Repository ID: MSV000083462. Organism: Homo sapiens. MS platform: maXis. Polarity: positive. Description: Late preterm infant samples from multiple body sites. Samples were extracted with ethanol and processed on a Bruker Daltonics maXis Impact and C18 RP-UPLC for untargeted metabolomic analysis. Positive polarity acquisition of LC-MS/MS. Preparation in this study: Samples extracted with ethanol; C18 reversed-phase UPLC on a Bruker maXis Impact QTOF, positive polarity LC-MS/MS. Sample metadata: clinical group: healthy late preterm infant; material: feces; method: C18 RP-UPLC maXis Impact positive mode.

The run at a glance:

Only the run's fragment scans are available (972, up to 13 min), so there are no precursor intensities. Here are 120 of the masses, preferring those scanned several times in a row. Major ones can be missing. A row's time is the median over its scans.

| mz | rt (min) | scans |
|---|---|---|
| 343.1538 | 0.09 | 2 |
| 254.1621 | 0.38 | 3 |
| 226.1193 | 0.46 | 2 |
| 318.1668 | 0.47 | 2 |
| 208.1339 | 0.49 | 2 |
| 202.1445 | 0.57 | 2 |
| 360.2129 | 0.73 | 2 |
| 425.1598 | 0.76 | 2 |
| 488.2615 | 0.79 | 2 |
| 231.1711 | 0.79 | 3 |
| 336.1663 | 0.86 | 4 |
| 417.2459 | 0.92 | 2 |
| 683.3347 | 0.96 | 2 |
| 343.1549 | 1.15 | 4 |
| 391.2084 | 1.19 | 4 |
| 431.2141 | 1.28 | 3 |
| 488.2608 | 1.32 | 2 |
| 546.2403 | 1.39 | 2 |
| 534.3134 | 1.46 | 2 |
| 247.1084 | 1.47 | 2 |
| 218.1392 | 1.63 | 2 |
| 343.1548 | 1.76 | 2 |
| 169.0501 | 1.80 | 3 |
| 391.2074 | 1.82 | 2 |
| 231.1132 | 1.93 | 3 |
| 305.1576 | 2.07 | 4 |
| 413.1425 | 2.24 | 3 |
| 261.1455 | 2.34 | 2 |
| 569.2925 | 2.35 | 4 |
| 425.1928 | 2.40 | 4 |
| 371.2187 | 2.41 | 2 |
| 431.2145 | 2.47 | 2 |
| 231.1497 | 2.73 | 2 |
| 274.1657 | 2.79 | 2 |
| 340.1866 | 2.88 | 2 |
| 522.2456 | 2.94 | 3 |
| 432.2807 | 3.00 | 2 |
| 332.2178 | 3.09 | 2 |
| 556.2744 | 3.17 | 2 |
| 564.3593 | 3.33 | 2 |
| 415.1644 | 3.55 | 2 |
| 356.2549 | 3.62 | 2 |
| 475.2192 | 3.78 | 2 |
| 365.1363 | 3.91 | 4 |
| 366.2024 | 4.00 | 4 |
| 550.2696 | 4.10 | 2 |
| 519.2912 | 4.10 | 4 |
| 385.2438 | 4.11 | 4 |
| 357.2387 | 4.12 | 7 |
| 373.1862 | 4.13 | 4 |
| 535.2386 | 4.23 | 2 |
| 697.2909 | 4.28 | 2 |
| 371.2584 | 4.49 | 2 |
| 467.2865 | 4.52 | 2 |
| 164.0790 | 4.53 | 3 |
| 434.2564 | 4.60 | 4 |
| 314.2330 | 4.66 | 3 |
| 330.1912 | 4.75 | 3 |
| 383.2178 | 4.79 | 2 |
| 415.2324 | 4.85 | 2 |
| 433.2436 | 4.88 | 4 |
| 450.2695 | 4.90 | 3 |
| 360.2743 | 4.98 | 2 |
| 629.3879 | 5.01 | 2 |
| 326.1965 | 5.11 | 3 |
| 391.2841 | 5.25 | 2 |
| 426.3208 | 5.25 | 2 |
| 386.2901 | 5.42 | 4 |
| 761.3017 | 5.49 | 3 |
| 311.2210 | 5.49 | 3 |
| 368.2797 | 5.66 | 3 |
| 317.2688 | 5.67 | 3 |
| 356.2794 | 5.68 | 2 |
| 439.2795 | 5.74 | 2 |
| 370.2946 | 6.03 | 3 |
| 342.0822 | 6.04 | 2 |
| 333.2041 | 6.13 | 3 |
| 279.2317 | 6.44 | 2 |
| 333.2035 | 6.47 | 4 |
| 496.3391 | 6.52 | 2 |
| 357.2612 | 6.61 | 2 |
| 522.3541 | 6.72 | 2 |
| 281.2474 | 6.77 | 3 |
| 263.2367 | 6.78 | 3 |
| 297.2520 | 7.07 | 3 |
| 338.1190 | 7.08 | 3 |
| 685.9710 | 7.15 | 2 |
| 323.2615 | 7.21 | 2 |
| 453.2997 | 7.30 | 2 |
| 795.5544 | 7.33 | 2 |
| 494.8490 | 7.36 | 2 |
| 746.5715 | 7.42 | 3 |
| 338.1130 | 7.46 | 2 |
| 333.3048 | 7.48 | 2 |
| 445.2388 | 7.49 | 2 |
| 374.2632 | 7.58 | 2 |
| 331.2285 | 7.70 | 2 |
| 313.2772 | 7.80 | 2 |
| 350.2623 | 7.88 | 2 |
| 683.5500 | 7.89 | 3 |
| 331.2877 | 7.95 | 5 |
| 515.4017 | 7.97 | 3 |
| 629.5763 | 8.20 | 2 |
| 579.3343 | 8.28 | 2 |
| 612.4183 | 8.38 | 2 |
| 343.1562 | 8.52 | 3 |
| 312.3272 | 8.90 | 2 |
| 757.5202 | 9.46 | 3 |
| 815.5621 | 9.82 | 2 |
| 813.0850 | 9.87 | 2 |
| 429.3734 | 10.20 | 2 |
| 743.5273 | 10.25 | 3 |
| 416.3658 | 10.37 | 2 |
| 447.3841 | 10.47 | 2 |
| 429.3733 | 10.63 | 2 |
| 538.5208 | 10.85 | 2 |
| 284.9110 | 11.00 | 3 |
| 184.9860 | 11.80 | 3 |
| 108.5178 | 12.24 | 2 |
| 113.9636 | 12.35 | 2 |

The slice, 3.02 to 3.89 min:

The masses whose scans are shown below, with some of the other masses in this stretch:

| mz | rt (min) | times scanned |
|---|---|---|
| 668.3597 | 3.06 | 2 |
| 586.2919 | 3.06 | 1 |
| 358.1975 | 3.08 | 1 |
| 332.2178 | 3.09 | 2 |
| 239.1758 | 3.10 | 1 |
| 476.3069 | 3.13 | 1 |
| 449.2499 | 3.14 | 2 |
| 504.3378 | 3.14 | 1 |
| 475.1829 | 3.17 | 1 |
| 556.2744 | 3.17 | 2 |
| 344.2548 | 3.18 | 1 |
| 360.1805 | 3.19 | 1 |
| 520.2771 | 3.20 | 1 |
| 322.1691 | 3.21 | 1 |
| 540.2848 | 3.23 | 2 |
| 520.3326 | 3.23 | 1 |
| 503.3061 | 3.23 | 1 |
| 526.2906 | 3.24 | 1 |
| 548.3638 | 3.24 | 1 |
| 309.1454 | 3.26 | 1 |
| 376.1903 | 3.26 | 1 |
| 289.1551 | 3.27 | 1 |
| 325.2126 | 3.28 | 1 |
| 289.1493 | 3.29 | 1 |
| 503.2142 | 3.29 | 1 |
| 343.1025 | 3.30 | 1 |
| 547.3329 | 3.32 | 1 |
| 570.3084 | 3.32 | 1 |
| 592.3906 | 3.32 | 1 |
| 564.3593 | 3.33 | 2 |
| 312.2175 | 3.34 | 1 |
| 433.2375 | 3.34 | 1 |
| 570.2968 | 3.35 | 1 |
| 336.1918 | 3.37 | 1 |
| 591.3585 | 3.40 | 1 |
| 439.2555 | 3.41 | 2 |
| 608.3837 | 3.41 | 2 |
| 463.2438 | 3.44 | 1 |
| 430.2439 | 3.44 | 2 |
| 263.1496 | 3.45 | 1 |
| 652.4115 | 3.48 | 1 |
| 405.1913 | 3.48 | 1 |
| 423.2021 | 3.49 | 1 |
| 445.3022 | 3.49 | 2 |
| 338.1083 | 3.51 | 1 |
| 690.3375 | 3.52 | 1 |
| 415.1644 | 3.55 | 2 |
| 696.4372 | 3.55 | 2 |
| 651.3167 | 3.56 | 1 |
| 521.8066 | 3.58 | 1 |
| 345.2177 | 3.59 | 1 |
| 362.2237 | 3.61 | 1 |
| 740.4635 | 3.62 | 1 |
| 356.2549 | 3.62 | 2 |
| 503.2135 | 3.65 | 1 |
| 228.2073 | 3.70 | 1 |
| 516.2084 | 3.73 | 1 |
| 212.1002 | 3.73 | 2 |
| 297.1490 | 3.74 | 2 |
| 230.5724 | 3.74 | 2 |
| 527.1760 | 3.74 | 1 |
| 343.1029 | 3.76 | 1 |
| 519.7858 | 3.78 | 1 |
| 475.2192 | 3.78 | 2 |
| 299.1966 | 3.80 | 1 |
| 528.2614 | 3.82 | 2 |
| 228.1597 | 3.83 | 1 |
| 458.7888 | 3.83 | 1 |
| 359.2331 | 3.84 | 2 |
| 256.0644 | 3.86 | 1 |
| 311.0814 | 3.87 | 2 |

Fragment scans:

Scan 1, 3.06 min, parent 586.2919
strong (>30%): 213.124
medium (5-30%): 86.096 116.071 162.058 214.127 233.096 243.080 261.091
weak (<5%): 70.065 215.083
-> C26H44N5O8S+; most likely C26H43N5O8S as [M+H]+. No structure assigned. (p = 0.95). Likely class: Polypeptides.
Peak formulas, by exact mass: 213.124 = C10H17N2O3+; 162.058 = C6H12NO2S+; 116.071 = C5H10NO2+; 86.096 = C5H12N+; 70.065 = C4H8N+

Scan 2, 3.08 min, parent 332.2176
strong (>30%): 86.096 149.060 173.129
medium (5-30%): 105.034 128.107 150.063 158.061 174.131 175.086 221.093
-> C15H30N3O5+; most likely C15H29N3O5 as [M+H]+. No structure assigned. (p = 0.96). Likely class: Carboxylic acids and derivatives.
Peak formulas, by exact mass: 175.086 = C10H11N2O+; 173.129 = C8H17N2O2+; 158.061 = C10H8NO+; 149.060 = C9H9O2+; 128.107 = C7H14NO+; 105.034 = C7H5O+; 86.096 = C5H12N+
Possible structures for C15H29N3O5 [M+H]+ (probability): Ser-Leu-Leu, CC(C)CC(NC(=O)C(CC(C)C)NC(=O)C(N)CO)C(=O)O, p=0.15; Ser-Ile-Leu, CCC(C)C(NC(=O)C(N)CO)C(=O)NC(CC(C)C)C(=O)O, p=0.05; Ser-Leu-Ile, CCC(C)C(NC(=O)C(CC(C)C)NC(=O)C(N)CO)C(=O)O, p=0.04; Ser-Ile-Ile, CCC(C)C(NC(=O)C(NC(=O)C(N)CO)C(C)CC)C(=O)O, p=0.04; something else, p=0.72

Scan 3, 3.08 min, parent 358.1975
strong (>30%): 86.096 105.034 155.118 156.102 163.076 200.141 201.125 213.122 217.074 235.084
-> Mass differences fit C8H13NO5 to 155.118. Fragments with one fitting formula: 86.096 C5H12N+. Often a marker: 86.096 (leucine or isoleucine immonium); isomers are possible.

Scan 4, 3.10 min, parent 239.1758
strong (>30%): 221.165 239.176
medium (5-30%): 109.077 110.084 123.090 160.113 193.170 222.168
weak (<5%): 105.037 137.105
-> C13H23N2O2+; most likely C13H22N2O2 as [M+H]+. No structure assigned. (p = 0.94).
Peak formulas, by exact mass: 239.176 = precursor; 221.165 = C13H21N2O+ (loss of H2O); 193.170 = C12H21N2+ (loss of CH2O2); 160.113 = C11H14N+; 109.077 = C6H9N2+

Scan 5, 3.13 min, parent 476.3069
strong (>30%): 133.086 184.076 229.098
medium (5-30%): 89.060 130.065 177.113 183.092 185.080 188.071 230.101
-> Fragments with one fitting formula: 130.065 C9H8N+, 89.060 C4H9O2+. Often a marker: 130.065 (indole methylene), 89.060 (polyethylene glycol unit); isomers are possible.

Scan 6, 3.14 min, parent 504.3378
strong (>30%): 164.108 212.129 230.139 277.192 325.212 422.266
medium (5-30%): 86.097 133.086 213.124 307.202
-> The ion is C22H50NO11+. (p = 0.91). Likely class: Organooxygen compounds. This scan alone may not settle the call.
Peak formulas, by exact mass: 230.139 = C11H20NO4+; 212.129 = C11H18NO3+; 164.108 = C10H14NO+; 133.086 = C6H13O3+

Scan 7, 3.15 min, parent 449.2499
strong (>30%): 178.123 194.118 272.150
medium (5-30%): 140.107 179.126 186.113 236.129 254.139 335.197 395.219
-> C20H37N2O9+; most likely C20H36N2O9 as [M+H]+. No structure assigned. (p = 0.89). Likely class: Carboxylic acids and derivatives.
Peak formulas, by exact mass: 395.219 = C20H31N2O6+ (loss of 3 H2O); 335.197 = C18H27N2O4+; 272.150 = C13H22NO5+; 254.139 = C13H20NO4+; 236.129 = C13H18NO3+; 194.118 = C11H16NO2+; 186.113 = C9H16NO3+; 178.123 = C11H16NO+; 140.107 = C8H14NO+

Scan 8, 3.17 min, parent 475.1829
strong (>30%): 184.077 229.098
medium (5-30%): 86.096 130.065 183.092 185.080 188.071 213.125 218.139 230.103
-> Fragments with one fitting formula: 130.065 C9H8N+, 86.096 C5H12N+. Often a marker: 130.065 (indole methylene); isomers are possible.

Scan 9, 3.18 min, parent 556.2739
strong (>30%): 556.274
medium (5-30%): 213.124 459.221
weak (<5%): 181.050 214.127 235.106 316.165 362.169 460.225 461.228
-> C26H39N5NaO7+; most likely C26H39N5O7 as [M+Na]+. No structure assigned. (p = 0.72)

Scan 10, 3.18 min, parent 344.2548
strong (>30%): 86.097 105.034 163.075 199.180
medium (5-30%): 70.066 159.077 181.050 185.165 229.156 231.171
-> C17H34N3O4+; most likely C17H33N3O4 as [M+H]+. No structure assigned. (p = 0.96).
Peak formulas, by exact mass: 231.171 = C11H23N2O3+; 229.156 = C11H21N2O3+; 199.180 = C11H23N2O+; 185.165 = C10H21N2O+; 181.050 = C9H9O4+; 163.075 = C10H11O2+; 159.077 = C6H11N2O3+; 105.034 = C7H5O+; 86.097 = C5H12N+; 70.066 = C4H8N+
Possible structures for C17H33N3O4 [M+H]+ (probability): Leu-Leu-Val, CC(C)CC(N)C(=O)NC(CC(C)C)C(=O)NC(C(=O)O)C(C)C, p=0.06; Ile-Leu-Val, CCC(C)C(N)C(=O)NC(CC(C)C)C(=O)NC(C(=O)O)C(C)C, p=0.03; Leu-Ile-Val, CCC(C)C(NC(=O)C(N)CC(C)C)C(=O)NC(C(=O)O)C(C)C, p=0.03; something else, p=0.88

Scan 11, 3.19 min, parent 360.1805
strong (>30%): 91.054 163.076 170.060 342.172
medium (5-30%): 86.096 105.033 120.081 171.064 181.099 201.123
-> C20H26NO5+; most likely C20H25NO5 as [M+H]+. No structure assigned. (p = 0.92). Likely class: Benzene and substituted derivatives. This scan alone may not settle the call.
Peak formulas, by exact mass: 342.172 = C20H24NO4+ (loss of H2O); 170.060 = C11H8NO+; 163.076 = C10H11O2+; 120.081 = C8H10N+; 105.033 = C7H5O+; 91.054 = C7H7+; 86.096 = C5H12N+
Possible structures for C20H25NO5 [M+H]+ (probability): 2-[(dibenzylamino)methyl]oxane-2,3,4,5-tetrol, OC1COC(O)(CN(Cc2ccccc2)Cc2ccccc2)C(O)C1O, p=0.21; 1-(dibenzylamino)-3,4,5,6-tetrahydroxyhexan-2-one, O=C(CN(Cc1ccccc1)Cc1ccccc1)C(O)C(O)C(O)CO, p=0.08; CC1C(=O)OC2OC3(C)CCC4N(Cc5ccccc5)CCC1C24OO3, p=0.05; 3-(dibenzylamino)-6-(hydroxymethyl)oxane-2,4,5-triol, OCC1OC(O)C(N(Cc2ccccc2)Cc2ccccc2)C(O)C1O, p=0.05; something else, p=0.61

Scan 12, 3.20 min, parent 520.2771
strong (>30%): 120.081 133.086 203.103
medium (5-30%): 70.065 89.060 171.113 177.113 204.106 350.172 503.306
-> C25H38N5O7+; most likely C25H37N5O7 as [M+H]+. No structure assigned. (p = 0.95).
Peak formulas, by exact mass: 350.172 = C17H24N3O5+; 203.103 = C8H15N2O4+; 171.113 = C8H15N2O2+; 120.081 = C8H10N+; 70.065 = C4H8N+

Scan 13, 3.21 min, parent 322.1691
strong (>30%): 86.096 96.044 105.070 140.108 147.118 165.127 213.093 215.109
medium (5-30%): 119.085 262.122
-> Tentative formulas, best first: C14H28NO5S+ 0.20. Fragments with one fitting formula: 147.118 C11H15+, 105.070 C8H9+, 86.096 C5H12N+. Often a marker: 86.096 (leucine or isoleucine immonium); isomers are possible.

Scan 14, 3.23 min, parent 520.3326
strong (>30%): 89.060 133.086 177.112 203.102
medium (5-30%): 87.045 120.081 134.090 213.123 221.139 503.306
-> The ion is C22H50NO12+. (p = 0.96). Likely class: Organooxygen compounds.
Peak formulas, by exact mass: 503.306 = C22H47O12+ (loss of NH3); 221.139 = C10H21O5+; 177.112 = C8H17O4+; 133.086 = C6H13O3+; 89.060 = C4H9O2+; 87.045 = C4H7O2+

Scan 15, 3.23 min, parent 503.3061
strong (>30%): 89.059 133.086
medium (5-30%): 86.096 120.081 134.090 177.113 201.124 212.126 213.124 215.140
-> Fragments with one fitting formula: 120.081 C8H10N+, 89.059 C4H9O2+, 86.096 C5H12N+. Often a marker: 120.081 (phenylalanine immonium), 89.059 (polyethylene glycol unit); isomers are possible.

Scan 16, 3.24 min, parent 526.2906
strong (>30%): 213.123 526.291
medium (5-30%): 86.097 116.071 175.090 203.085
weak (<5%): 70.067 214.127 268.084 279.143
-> Fragments with one fitting formula: 116.071 C5H10NO2+, 86.097 C5H12N+.

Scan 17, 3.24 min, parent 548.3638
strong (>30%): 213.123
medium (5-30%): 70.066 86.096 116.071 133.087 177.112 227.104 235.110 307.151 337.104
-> Ion formula probably C24H54NO12+. This scan alone may not settle the call. Much of the strong signal is not assigned to this ion.

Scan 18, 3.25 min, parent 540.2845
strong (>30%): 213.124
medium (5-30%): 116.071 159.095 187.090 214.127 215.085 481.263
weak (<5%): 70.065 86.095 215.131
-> C25H42N5O6S+; most likely C25H41N5O6S as [M+H]+. No structure assigned. (p = 0.78).
Peak formulas, by exact mass: 213.124 = C10H17N2O3+; 187.090 = C8H15N2OS+; 159.095 = C7H15N2S+; 116.071 = C5H10NO2+

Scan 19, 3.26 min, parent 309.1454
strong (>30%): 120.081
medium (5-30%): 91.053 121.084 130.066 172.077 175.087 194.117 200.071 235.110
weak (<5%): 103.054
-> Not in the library, but it fragments like 3-amino-4-((1-methoxy-1-oxo-3-phenylpropan-2-yl)amino)-2-oxobutanoic acid (COC(=O)C(Cc1ccccc1)NCC(N)C(=O)C(=O)O) offset by +14.0157 = +CH2. 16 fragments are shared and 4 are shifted. So [M+H]+ of C15H20N2O5. Probably one more CH2 (methylated form or homolog); the site is not known. Treat the relationship as a lead only.
Peak formulas, by exact mass: 235.110 = C12H15N2O3+ (loss of C3H6O2); 200.071 = C12H10NO2+; 194.117 = C11H16NO2+; 175.087 = C10H11N2O+; 172.077 = C11H10NO+; 130.066 = C9H8N+; 120.081 = C8H10N+; 103.054 = C8H7+; 91.053 = C7H7+

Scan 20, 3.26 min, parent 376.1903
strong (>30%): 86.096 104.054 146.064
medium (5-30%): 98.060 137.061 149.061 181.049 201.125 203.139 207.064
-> Ion formula probably C16H30N3O5S+. (p = 0.70).
Peak formulas, by exact mass: 203.139 = C9H19N2O3+; 181.049 = C9H9O4+; 149.061 = C9H9O2+; 146.064 = C6H12NOS+; 137.061 = C8H9O2+; 104.054 = C4H10NS+; 98.060 = C5H8NO+; 86.096 = C5H12N+

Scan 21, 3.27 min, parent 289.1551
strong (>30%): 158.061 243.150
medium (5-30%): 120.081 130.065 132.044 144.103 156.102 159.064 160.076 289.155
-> C16H21N2O3+; most likely C16H20N2O3 as [M+H]+. No structure assigned. (p = 0.78).
Peak formulas, by exact mass: 289.155 = precursor; 243.150 = C15H19N2O+ (loss of CH2O2); 160.076 = C10H10NO+; 158.061 = C10H8NO+; 156.102 = C8H14NO2+; 144.103 = C7H14NO2+; 132.044 = C8H6NO+; 130.065 = C9H8N+; 120.081 = C8H10N+

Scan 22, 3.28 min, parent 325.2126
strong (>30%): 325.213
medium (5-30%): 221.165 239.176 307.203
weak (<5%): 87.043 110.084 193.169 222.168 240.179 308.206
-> Ion formula probably C17H29N2O4+. (p = 0.66).
Peak formulas, by exact mass: 325.213 = precursor; 307.203 = C17H27N2O3+ (loss of H2O); 239.176 = C13H23N2O2+ (loss of C4H6O2); 221.165 = C13H21N2O+; 193.169 = C12H21N2+; 87.043 = C4H7O2+

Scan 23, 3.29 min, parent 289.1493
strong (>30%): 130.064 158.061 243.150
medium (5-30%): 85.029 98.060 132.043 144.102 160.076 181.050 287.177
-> Fragments with one fitting formula: 85.029 C4H5O2+.

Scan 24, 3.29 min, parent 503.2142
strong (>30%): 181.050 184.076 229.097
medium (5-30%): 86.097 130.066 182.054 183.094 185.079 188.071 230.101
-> Fragments with one fitting formula: 130.066 C9H8N+, 86.097 C5H12N+.

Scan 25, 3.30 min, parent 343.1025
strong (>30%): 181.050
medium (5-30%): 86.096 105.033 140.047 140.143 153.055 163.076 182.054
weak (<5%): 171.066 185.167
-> [M+H-H2O]+ of C15H20O10; a weak lead is COc1cc(C(=O)OCC2OC(O)C(O)C(O)C2O)cc(OC)c1O or something close to it. (p = 0.51).
Peak formulas, by exact mass: 181.050 = C9H9O4+; 171.066 = C8H11O4+; 163.076 = C10H11O2+; 153.055 = C8H9O3+; 105.033 = C7H5O+
Possible structures for C15H20O10 [M+H-H2O]+ (probability): COc1cc(C(=O)OCC2OC(O)C(O)C(O)C2O)cc(OC)c1O, p=0.30; Benzoic acid + 1O, 2MeO, O-Hex, COc1cc(C(=O)OC2OC(CO)C(O)C(O)C2O)cc(OC)c1O, p=0.08; COc1cc(C(=O)OC2C(O)OC(CO)C(O)C2O)cc(OC)c1O, p=0.05; COc1cc(C(=O)OC2C(O)C(O)OC(CO)C2O)cc(OC)c1O (in silico), p=0.04; something else, p=0.53

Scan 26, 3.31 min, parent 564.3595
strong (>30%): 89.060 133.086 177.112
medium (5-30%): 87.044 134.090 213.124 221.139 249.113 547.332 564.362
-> Level 3: C24H50O13 | [M+NH4]+ | dodecaethylene glycol or isomer | OCCOCCOCCOCCOCCOCCOCCOCCOCCOCCOCCOCCO.
Peak formulas, by exact mass: 564.362 = precursor; 547.332 = C24H51O13+ (loss of NH3); 221.139 = C10H21O5+; 177.112 = C8H17O4+; 133.086 = C6H13O3+; 89.060 = C4H9O2+; 87.044 = C4H7O2+

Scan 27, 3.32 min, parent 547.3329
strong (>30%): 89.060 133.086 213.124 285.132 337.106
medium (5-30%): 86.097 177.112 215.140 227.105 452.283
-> Elutes with scan 26, and together they fit one molecule, C24H50O13, as [M+NH4]+ there and [M+H]+ here. From this scan alone: Fragments with one fitting formula: 89.060 C4H9O2+, 86.097 C5H12N+. Often a marker: 89.060 (polyethylene glycol unit); isomers are possible.

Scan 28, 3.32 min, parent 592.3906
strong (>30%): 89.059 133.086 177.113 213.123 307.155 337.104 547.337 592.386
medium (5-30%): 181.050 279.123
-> Ion formula probably C26H58NO13+. This scan alone may not settle the call.

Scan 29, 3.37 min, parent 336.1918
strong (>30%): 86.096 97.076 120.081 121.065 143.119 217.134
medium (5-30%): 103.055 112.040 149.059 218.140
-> C17H26N3O4+; most likely C17H25N3O4 as [M+H]+. No structure assigned. (p = 0.97). Likely class: Polypeptides.
Peak formulas, by exact mass: 218.140 = C10H20NO4+; 217.134 = C13H17N2O+; 149.059 = C9H9O2+; 143.119 = C7H15N2O+; 121.065 = C8H9O+; 120.081 = C8H10N+; 112.040 = C5H6NO2+; 103.055 = C8H7+; 97.076 = C5H9N2+; 86.096 = C5H12N+
Possible structures for C17H25N3O4 [M+H]+ (probability): Leu-Gly-Phe, CC(C)CC(N)C(=O)NCC(=O)NC(Cc1ccccc1)C(=O)O, p=0.10; Leu-Phe-Gly, CC(C)CC(N)C(=O)NC(Cc1ccccc1)C(=O)NCC(=O)O, p=0.05; Gly-Leu-Phe, CC(C)CC(NC(=O)CN)C(=O)NC(Cc1ccccc1)C(=O)O, p=0.05; something else, p=0.80

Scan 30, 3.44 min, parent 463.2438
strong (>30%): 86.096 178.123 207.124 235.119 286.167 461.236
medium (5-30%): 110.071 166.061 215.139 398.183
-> Fragments with one fitting formula: 86.096 C5H12N+. Often a marker: 86.096 (leucine or isoleucine immonium); isomers are possible.

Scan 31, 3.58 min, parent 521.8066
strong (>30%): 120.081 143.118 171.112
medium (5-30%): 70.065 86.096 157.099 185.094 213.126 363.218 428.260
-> Fragments with one fitting formula: 120.081 C8H10N+, 86.096 C5H12N+, 70.065 C4H8N+. Often a marker: 120.081 (phenylalanine immonium), 86.096 (leucine or isoleucine immonium), 70.065 (proline immonium); isomers are possible.

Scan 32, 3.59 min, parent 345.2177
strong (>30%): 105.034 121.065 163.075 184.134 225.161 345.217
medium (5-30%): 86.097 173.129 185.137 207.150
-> C20H29N2O3+; most likely C20H28N2O3 as [M+H]+. No structure assigned. This scan alone may not settle the call. (p = 0.84).
Peak formulas, by exact mass: 345.217 = precursor; 225.161 = C12H21N2O2+; 207.150 = C12H19N2O+; 184.134 = C10H18NO2+; 173.129 = C8H17N2O2+; 163.075 = C10H11O2+; 121.065 = C8H9O+; 105.034 = C7H5O+; 86.097 = C5H12N+

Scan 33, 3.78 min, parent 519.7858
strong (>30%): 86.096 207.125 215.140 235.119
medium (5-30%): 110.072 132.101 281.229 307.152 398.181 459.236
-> Fragments with one fitting formula: 86.096 C5H12N+.

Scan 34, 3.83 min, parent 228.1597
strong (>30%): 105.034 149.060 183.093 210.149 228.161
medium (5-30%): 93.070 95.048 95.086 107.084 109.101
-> The ion is C12H22NO3+. (p = 0.97).
Peak formulas, by exact mass: 228.161 = precursor; 210.149 = C12H20NO2+ (loss of H2O); 109.101 = C8H13+; 107.084 = C8H11+; 105.034 = C7H5O+; 95.086 = C7H11+; 95.048 = C6H7O+; 93.070 = C7H9+

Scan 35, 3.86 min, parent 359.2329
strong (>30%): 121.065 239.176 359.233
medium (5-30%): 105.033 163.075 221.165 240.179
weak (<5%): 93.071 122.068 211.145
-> C21H31N2O3+; most likely C21H30N2O3 as [M+H]+. No structure assigned. (p = 0.71).
Peak formulas, by exact mass: 359.233 = precursor; 239.176 = C13H23N2O2+; 221.165 = C13H21N2O+; 211.145 = C11H19N2O2+; 163.075 = C10H11O2+; 121.065 = C8H9O+; 105.033 = C7H5O+; 93.071 = C7H9+

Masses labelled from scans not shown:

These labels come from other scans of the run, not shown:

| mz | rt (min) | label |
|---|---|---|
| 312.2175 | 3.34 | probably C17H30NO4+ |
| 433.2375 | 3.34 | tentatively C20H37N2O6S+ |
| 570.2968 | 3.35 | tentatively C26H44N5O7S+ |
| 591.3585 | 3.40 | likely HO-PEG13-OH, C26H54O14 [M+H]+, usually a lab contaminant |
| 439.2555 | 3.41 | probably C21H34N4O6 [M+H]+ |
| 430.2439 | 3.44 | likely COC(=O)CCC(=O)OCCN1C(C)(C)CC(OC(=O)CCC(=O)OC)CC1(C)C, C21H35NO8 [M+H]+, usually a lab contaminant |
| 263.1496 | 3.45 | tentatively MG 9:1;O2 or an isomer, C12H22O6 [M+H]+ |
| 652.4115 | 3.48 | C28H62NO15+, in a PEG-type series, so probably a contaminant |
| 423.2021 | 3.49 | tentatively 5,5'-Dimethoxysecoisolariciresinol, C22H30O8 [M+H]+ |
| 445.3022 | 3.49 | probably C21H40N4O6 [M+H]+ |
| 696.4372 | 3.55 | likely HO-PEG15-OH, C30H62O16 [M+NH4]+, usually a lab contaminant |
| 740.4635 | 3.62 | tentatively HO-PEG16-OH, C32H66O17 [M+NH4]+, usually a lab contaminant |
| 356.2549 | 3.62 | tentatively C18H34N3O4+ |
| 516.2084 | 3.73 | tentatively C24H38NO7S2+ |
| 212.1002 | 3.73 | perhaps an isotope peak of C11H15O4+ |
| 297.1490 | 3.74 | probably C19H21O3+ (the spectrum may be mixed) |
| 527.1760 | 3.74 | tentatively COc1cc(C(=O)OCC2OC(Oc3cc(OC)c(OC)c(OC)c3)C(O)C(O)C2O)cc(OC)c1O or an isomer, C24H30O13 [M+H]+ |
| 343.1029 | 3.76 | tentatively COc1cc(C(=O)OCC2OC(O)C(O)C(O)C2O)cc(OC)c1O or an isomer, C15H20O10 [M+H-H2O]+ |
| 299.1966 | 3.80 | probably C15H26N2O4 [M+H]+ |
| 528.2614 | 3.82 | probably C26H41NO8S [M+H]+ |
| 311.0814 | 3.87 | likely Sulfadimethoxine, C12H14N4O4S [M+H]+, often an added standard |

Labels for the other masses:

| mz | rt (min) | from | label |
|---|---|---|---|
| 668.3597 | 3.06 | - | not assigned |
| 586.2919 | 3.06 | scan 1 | probably C26H43N5O8S [M+H]+ |
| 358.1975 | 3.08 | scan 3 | not assigned |
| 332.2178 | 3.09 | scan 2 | probably C15H29N3O5 [M+H]+ |
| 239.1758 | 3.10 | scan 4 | probably C13H22N2O2 [M+H]+ |
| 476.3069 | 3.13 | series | likely a PEG-type polymer or detergent, in a series with steps of C2H4O |
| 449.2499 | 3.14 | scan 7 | probably C20H36N2O9 [M+H]+ |
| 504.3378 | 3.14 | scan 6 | probably C22H50NO11+ |
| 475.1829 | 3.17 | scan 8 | not assigned |
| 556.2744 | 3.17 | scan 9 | probably C26H39N5O7 [M+Na]+ |
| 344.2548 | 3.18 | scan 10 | probably C17H33N3O4 [M+H]+ |
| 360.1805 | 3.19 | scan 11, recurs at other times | probably C20H25NO5 [M+H]+ (perhaps background, or a peak's tail) |
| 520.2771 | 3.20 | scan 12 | probably C25H37N5O7 [M+H]+ |
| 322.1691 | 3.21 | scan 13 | not assigned |
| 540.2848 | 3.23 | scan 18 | probably C25H41N5O6S [M+H]+ |
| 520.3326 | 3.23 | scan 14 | C22H50NO12+, in a PEG-type series, so probably a contaminant |
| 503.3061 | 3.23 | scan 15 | not assigned |
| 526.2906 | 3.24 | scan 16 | not assigned |
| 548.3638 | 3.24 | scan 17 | tentatively C24H54NO12+ (the spectrum may be mixed) |
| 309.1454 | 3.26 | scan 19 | probably C15H20N2O5 [M+H]+ |
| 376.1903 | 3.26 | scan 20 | tentatively C16H30N3O5S+ |
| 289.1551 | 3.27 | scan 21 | probably C16H20N2O3 [M+H]+ |
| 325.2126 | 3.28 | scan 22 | tentatively C17H29N2O4+ |
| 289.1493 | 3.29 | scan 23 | not assigned |
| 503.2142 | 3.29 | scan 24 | not assigned |
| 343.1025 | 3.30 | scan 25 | tentatively COc1cc(C(=O)OCC2OC(O)C(O)C(O)C2O)cc(OC)c1O or an isomer, C15H20O10 [M+H-H2O]+ |
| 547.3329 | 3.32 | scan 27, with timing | probably [M+H]+ of the molecule that gives 564.3593 (tentatively dodecaethylene glycol or an isomer), usually a lab contaminant |
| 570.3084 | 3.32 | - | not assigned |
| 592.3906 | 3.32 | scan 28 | tentatively C26H58NO13+ |
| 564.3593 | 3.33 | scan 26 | tentatively dodecaethylene glycol or an isomer, C24H50O13 [M+NH4]+, usually a lab contaminant |
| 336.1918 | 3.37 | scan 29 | probably C17H25N3O4 [M+H]+ |
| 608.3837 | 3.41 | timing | probably [M+NH4]+ of the molecule that gives 591.3585 (likely HO-PEG13-OH), usually a lab contaminant |
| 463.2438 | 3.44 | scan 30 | not assigned |
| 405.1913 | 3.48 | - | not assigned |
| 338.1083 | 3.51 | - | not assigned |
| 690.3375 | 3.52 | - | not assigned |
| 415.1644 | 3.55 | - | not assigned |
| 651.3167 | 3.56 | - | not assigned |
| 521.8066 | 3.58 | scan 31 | not assigned |
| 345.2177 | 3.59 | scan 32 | probably C20H28N2O3 [M+H]+ |
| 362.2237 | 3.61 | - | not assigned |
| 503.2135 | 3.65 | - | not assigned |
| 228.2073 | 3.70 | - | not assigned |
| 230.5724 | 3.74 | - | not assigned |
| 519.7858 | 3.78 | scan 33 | not assigned |
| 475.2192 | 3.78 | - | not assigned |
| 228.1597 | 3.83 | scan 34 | C12H22NO3+ |
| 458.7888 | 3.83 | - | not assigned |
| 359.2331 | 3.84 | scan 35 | probably C21H30N2O3 [M+H]+ |
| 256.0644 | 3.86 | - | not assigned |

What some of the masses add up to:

- At 3.33 min, 2 masses probably come from one molecule, tentatively dodecaethylene glycol or an isomer (C24H50O13), usually a lab contaminant: 564.3593 [M+NH4]+ and 547.3329 [M+H]+.
- At 3.40 min, 2 masses probably come from one molecule, likely HO-PEG13-OH (C26H54O14), usually a lab contaminant: 591.3585 [M+H]+ and 608.3837 [M+NH4]+.